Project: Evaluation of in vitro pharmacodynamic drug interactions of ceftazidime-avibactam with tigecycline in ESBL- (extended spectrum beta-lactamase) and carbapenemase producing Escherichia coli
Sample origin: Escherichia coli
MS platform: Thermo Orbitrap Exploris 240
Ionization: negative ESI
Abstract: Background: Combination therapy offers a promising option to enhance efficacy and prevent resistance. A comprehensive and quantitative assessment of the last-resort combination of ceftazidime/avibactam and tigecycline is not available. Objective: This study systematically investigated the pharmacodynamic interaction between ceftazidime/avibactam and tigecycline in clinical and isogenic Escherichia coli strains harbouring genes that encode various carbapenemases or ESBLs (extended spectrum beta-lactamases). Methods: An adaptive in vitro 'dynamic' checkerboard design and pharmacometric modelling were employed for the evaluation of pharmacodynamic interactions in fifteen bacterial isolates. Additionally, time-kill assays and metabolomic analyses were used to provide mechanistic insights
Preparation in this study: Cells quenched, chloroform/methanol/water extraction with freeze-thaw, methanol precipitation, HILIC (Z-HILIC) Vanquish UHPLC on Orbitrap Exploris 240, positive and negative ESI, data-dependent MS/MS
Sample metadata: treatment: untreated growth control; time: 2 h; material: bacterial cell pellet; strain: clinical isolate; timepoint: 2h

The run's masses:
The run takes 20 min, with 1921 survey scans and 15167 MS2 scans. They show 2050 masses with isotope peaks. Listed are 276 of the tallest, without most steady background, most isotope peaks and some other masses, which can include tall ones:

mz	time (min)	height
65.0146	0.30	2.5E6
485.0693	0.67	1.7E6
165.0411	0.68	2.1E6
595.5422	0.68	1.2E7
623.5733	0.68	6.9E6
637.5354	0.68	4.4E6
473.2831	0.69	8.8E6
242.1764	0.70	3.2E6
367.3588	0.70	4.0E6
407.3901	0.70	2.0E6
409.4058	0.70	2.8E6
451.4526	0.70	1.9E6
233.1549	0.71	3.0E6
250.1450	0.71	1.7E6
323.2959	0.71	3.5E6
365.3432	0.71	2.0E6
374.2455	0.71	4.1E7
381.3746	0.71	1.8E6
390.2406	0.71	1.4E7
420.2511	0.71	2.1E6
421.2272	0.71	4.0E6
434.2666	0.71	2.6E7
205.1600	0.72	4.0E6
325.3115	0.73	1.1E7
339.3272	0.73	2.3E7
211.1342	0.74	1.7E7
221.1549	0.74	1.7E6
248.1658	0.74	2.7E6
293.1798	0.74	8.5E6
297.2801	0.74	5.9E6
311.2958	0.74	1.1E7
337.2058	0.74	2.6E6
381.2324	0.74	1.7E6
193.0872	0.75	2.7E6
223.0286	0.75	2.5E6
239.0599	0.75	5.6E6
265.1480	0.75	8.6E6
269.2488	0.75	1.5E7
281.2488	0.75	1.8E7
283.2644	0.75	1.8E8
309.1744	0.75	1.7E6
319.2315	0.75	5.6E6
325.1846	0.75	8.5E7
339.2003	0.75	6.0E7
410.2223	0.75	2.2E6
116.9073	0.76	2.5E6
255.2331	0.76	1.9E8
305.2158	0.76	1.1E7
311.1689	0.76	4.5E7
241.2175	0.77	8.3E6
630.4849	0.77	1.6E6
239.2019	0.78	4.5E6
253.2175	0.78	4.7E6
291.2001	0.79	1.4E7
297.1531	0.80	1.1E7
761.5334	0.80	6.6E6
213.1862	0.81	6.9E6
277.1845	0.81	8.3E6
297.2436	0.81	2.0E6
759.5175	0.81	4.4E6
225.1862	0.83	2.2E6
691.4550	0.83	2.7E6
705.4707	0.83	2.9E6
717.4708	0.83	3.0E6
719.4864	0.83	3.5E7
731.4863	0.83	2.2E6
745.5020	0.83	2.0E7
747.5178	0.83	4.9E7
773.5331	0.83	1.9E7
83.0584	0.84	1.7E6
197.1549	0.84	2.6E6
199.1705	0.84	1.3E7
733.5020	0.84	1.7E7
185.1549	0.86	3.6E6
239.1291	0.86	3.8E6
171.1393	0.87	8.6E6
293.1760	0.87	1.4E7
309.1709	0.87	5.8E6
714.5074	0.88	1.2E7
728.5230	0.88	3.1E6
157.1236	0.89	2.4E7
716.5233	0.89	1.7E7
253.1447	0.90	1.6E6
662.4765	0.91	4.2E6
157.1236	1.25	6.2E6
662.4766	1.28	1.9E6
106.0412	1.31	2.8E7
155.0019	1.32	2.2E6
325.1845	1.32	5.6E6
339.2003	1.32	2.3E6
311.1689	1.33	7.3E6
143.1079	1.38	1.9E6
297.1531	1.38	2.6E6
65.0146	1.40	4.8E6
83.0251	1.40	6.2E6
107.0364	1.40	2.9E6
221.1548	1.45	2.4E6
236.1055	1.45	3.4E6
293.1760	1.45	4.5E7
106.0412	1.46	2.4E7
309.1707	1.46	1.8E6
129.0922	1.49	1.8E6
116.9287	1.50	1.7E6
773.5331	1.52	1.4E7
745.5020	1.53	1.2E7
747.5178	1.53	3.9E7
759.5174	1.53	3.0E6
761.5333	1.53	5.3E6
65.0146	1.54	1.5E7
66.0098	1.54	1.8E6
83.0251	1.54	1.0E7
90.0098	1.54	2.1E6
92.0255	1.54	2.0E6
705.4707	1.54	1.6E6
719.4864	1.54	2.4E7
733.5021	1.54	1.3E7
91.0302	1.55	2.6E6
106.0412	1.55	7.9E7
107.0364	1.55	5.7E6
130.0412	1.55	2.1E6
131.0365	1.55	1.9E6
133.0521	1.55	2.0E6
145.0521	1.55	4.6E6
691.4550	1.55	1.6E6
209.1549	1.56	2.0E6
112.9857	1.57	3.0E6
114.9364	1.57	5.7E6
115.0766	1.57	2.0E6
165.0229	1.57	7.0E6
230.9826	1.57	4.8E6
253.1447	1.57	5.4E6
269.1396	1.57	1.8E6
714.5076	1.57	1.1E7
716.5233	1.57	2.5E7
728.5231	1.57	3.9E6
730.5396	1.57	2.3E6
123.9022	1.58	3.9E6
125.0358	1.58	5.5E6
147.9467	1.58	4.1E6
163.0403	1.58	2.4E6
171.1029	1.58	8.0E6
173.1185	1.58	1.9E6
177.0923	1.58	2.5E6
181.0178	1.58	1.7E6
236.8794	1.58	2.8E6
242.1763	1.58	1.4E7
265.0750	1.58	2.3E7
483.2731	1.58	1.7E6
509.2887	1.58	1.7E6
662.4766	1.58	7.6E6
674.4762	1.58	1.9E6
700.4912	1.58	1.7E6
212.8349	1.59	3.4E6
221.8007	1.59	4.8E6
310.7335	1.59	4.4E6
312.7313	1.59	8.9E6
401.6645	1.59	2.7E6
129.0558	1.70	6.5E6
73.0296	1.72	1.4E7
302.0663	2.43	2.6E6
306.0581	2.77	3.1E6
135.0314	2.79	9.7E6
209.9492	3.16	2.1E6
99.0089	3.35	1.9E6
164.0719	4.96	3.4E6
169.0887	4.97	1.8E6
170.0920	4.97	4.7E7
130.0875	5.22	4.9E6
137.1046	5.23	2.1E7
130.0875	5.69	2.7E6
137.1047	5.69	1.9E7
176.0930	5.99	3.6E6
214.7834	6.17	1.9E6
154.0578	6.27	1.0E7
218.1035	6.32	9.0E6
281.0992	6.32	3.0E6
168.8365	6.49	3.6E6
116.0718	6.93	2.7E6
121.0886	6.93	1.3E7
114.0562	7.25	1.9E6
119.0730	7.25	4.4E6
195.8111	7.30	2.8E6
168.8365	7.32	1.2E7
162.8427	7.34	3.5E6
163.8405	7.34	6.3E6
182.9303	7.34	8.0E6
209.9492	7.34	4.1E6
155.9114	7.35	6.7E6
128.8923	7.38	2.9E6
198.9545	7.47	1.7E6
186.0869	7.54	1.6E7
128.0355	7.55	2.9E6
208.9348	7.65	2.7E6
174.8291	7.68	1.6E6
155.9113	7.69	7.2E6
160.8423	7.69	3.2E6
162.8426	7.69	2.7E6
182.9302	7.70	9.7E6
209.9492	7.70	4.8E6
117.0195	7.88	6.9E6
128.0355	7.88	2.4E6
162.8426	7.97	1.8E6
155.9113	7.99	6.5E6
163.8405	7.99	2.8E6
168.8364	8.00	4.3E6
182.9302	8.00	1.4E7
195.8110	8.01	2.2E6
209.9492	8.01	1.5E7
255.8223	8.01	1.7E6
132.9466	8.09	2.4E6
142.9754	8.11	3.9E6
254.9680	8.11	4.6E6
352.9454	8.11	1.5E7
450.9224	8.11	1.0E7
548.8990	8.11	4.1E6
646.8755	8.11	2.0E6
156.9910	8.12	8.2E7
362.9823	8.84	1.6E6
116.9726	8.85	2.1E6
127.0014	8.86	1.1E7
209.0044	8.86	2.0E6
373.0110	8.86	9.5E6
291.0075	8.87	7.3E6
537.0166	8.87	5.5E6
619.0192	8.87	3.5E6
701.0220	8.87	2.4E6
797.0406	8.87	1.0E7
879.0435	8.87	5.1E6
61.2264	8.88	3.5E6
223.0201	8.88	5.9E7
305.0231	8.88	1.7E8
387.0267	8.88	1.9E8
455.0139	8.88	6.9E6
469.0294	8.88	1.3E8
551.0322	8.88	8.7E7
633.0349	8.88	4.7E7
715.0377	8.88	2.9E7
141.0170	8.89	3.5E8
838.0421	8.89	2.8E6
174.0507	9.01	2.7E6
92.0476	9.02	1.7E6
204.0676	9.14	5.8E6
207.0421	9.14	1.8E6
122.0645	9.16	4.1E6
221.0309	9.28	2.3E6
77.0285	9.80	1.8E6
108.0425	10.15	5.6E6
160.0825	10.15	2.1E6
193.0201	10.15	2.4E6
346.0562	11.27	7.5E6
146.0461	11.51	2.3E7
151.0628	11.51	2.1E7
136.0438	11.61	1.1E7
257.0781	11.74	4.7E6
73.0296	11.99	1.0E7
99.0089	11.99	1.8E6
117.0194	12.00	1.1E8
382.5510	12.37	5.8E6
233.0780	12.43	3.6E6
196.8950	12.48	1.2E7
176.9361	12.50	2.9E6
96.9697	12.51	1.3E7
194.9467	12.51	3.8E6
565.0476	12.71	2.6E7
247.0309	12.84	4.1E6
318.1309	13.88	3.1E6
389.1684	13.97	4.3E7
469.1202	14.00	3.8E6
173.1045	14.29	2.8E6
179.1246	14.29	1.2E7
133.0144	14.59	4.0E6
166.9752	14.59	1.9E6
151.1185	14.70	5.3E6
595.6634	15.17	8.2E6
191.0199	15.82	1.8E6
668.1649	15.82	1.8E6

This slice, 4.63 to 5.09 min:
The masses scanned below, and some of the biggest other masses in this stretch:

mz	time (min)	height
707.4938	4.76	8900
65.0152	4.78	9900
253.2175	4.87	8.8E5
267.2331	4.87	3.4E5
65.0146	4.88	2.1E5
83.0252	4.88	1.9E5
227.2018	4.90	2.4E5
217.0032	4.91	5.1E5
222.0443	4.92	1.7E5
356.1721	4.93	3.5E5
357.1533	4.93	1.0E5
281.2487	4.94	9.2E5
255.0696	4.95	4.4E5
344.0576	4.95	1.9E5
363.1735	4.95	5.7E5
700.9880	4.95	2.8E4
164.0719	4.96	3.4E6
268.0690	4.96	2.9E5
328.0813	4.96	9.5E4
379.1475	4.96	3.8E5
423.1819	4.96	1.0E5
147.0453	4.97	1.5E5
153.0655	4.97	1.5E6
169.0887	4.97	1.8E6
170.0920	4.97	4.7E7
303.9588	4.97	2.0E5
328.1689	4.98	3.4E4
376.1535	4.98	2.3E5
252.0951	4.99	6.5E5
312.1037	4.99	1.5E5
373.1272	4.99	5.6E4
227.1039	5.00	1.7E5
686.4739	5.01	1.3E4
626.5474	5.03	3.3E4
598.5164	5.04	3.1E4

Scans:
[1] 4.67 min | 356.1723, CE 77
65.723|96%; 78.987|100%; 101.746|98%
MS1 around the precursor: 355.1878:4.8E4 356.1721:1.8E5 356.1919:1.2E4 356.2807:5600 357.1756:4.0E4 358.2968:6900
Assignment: Ion formula probably C17H26NO7-. A better scan would help confirm this. Much of the strong signal is not assigned to this ion.

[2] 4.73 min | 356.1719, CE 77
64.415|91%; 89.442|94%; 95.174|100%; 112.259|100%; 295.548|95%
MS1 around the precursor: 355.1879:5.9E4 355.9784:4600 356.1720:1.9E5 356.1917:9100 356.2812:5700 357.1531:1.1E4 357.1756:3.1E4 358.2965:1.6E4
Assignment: Ion formula probably C17H26NO7-. A better scan would help confirm this. Much of the strong signal is not assigned to this ion.

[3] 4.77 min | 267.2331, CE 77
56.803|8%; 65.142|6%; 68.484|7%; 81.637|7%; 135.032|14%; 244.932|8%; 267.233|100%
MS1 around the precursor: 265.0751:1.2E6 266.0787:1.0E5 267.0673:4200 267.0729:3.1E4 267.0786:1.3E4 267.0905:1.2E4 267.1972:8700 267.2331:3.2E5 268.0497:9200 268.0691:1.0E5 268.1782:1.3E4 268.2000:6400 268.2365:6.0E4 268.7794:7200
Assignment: Ion formula C17H31O2-; adduct and structure open. A better scan would help confirm this.

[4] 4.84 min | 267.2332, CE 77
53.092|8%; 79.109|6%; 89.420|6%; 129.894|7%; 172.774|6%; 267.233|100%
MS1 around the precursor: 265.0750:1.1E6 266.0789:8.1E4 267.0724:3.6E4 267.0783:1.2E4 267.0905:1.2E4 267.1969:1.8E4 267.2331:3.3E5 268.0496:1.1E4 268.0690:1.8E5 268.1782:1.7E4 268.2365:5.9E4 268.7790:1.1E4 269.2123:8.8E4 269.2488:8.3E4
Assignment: Ion formula probably C17H31O2-. A better scan would help confirm this.

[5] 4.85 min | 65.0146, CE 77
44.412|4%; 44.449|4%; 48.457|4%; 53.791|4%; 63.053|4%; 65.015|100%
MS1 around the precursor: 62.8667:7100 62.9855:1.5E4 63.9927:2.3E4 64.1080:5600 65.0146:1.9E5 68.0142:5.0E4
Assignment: Ion formula C3HN2-; adduct and structure open. A better scan would help confirm this.

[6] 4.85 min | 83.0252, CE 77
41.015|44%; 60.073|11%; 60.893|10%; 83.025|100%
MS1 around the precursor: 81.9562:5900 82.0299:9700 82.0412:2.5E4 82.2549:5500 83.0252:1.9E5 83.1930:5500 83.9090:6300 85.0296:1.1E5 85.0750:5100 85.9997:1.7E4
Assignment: Likely formula C3H4N2O ([M-H]-, ion C3H3N2O-). Confidence 0.95.
Chance of each structure for C3H4N2O [M-H]-: N-cyanoacetamide, CC(=O)NC#N: 0.19; 1,3-Dihydroimidazol-2-one, O=c1[nH]cc[nH]1: 0.04; none of these: 0.77

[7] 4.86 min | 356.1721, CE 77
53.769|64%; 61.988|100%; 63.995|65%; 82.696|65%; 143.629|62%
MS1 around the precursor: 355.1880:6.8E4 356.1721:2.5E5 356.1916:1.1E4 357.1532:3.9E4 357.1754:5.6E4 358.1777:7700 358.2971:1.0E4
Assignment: Ion formula probably C17H26NO7-. A better scan would help confirm this. Much of the strong signal is not assigned to this ion.

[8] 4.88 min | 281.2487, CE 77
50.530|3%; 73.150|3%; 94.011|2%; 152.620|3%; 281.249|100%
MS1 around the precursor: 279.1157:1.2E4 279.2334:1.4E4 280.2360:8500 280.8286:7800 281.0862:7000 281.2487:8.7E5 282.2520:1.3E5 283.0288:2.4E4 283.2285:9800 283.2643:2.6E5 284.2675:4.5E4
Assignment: Ion formula C18H33O2-; adduct and structure open. A better scan would help confirm this.

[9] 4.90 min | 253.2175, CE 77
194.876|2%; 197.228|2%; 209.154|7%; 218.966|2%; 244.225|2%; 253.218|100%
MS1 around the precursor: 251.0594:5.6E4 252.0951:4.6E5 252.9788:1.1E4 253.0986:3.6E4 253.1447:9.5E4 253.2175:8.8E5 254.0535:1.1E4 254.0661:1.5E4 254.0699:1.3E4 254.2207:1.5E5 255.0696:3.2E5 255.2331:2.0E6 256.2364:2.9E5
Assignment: Likely formula C16H30O2 ([M-H]-, ion C16H29O2-). Confidence 0.78.
Peaks: 253.218 precursor; 209.154 C13H21O2- (loss of C3H8); 197.228 C14H29- (loss of C2O2)

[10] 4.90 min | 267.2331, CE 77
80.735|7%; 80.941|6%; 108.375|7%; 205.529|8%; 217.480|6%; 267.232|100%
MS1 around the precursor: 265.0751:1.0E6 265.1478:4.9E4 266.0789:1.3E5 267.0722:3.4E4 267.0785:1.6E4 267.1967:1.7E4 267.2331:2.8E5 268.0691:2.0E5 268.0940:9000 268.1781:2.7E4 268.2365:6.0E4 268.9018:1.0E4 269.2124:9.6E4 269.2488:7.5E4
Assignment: Ion formula probably C17H31O2-. A better scan would help confirm this.

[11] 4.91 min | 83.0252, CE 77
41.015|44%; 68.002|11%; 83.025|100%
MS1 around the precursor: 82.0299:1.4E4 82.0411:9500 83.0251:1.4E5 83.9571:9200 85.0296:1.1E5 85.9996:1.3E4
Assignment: Likely formula C3H4N2O ([M-H]-, ion C3H3N2O-). Confidence 0.99.
Chance of each structure for C3H4N2O [M-H]-: N-cyanoacetamide, CC(=O)NC#N: 0.39; none of these: 0.61
Peaks: 83.025 precursor; 68.002 C2N2O-•

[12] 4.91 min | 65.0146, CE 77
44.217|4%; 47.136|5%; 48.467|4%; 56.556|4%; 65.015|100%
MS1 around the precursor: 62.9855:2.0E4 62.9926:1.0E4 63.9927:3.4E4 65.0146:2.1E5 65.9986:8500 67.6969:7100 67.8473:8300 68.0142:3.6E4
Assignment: Ion formula probably C3HN2-. A better scan would help confirm this.

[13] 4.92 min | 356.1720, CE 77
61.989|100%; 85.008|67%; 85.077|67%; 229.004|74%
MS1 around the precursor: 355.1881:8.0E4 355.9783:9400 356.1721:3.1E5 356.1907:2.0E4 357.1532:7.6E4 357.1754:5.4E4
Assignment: Ion formula probably C17H26NO7-. A better scan would help confirm this. Much of the strong signal is not assigned to this ion.

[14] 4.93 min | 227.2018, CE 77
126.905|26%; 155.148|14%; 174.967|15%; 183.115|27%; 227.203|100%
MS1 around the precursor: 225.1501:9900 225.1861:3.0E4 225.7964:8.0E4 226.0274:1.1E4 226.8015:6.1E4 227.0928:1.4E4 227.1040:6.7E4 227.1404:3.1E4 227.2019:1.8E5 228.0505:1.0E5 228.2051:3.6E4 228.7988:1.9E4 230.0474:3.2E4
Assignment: Likely formula C14H28O2 ([M-H]-, ion C14H27O2-).

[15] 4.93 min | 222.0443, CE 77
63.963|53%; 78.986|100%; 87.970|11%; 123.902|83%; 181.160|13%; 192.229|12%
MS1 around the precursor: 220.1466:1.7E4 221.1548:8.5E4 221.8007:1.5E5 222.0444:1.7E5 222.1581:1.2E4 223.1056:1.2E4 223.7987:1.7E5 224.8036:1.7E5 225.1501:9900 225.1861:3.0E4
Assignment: Likely formula C7H13NO5S ([M-H]-, ion C7H12NO5S-). Confidence 0.93. Class: Carboxylic acids and derivatives. A better scan would help confirm this.
Chance of each structure for C7H13NO5S [M-H]-: N-acetyl-methionine sulfone, CC(=O)NC(CCS(C)(=O)=O)C(=O)O: 0.41; none of these: 0.59
Peaks: 78.986 CH3O2S-

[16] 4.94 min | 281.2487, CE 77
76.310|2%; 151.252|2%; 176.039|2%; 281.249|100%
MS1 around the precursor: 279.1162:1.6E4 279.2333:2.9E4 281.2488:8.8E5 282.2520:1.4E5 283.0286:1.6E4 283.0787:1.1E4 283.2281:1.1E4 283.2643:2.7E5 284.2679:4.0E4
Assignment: Ion formula C18H33O2-; adduct and structure open. A better scan would help confirm this.

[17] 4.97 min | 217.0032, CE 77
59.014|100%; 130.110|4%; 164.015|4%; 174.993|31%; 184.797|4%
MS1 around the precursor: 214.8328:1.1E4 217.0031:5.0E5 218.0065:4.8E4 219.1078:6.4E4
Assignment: Formula candidates: C4H11O6P2-, score 0.24. Losses from the precursor: C2H2O to 174.993.

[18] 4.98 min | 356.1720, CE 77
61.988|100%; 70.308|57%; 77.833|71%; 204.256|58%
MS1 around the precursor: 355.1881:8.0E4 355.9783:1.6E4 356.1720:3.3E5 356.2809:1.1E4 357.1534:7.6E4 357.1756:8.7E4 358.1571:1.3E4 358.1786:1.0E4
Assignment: Ion formula probably C17H26NO7-. A better scan would help confirm this. Much of the strong signal is not assigned to this ion.

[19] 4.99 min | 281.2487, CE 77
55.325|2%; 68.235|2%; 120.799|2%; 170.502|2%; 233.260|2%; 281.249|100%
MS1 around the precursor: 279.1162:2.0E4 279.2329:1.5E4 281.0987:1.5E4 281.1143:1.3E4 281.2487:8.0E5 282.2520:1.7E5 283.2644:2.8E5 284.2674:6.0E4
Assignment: Ion formula C18H33O2-; adduct and structure open. A better scan would help confirm this.

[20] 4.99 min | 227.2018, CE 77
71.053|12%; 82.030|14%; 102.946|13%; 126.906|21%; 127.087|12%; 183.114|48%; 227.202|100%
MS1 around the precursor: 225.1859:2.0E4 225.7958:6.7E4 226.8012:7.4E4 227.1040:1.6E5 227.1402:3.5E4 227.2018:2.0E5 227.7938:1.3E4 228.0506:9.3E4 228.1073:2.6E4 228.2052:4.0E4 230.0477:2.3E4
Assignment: Ion formula probably C14H27O2-. The spectrum may be mixed.

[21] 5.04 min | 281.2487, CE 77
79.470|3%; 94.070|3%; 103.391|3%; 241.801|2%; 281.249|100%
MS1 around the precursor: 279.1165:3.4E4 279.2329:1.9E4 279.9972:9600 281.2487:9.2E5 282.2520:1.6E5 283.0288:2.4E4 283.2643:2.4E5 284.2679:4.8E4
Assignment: Ion formula probably C18H33O2-. A better scan would help confirm this.

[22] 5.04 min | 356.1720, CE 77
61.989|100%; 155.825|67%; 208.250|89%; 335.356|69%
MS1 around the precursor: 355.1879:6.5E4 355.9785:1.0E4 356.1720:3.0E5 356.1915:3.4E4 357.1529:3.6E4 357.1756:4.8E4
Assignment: Ion formula probably C17H26NO7-. A better scan would help confirm this. Much of the strong signal is not assigned to this ion.

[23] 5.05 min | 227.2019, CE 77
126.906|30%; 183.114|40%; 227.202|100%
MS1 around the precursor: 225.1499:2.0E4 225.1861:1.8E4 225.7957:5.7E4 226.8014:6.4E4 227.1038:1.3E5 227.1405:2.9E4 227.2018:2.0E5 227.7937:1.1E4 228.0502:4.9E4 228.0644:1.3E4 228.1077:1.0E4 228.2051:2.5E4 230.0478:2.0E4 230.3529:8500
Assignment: Ion formula probably C14H27O2-. The spectrum may be mixed.

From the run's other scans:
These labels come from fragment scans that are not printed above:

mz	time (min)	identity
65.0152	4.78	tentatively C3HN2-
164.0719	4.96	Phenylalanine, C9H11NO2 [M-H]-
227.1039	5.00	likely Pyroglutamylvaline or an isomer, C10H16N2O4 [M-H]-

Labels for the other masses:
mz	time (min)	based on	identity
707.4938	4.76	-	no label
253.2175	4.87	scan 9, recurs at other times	probably C16H30O2 [M-H]- (perhaps background, or a peak's tail)
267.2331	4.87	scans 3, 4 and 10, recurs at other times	probably C17H31O2- (perhaps background, or a peak's tail)
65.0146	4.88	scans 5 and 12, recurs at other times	probably C3HN2- (perhaps background, or a peak's tail)
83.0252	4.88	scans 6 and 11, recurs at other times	probably C3H4N2O [M-H]- (perhaps background, or a peak's tail)
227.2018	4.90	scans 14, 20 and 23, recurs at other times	probably C14H28O2 [M-H]- (perhaps background, or a peak's tail)
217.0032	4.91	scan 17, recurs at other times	no label (perhaps background, or a peak's tail)
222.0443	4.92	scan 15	probably C7H13NO5S [M-H]-
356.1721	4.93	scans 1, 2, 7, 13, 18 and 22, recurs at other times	tentatively C17H26NO7- (the spectrum may be mixed) (perhaps background, or a peak's tail)
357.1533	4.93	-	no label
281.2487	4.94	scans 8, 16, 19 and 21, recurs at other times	probably C18H33O2- (perhaps background, or a peak's tail)
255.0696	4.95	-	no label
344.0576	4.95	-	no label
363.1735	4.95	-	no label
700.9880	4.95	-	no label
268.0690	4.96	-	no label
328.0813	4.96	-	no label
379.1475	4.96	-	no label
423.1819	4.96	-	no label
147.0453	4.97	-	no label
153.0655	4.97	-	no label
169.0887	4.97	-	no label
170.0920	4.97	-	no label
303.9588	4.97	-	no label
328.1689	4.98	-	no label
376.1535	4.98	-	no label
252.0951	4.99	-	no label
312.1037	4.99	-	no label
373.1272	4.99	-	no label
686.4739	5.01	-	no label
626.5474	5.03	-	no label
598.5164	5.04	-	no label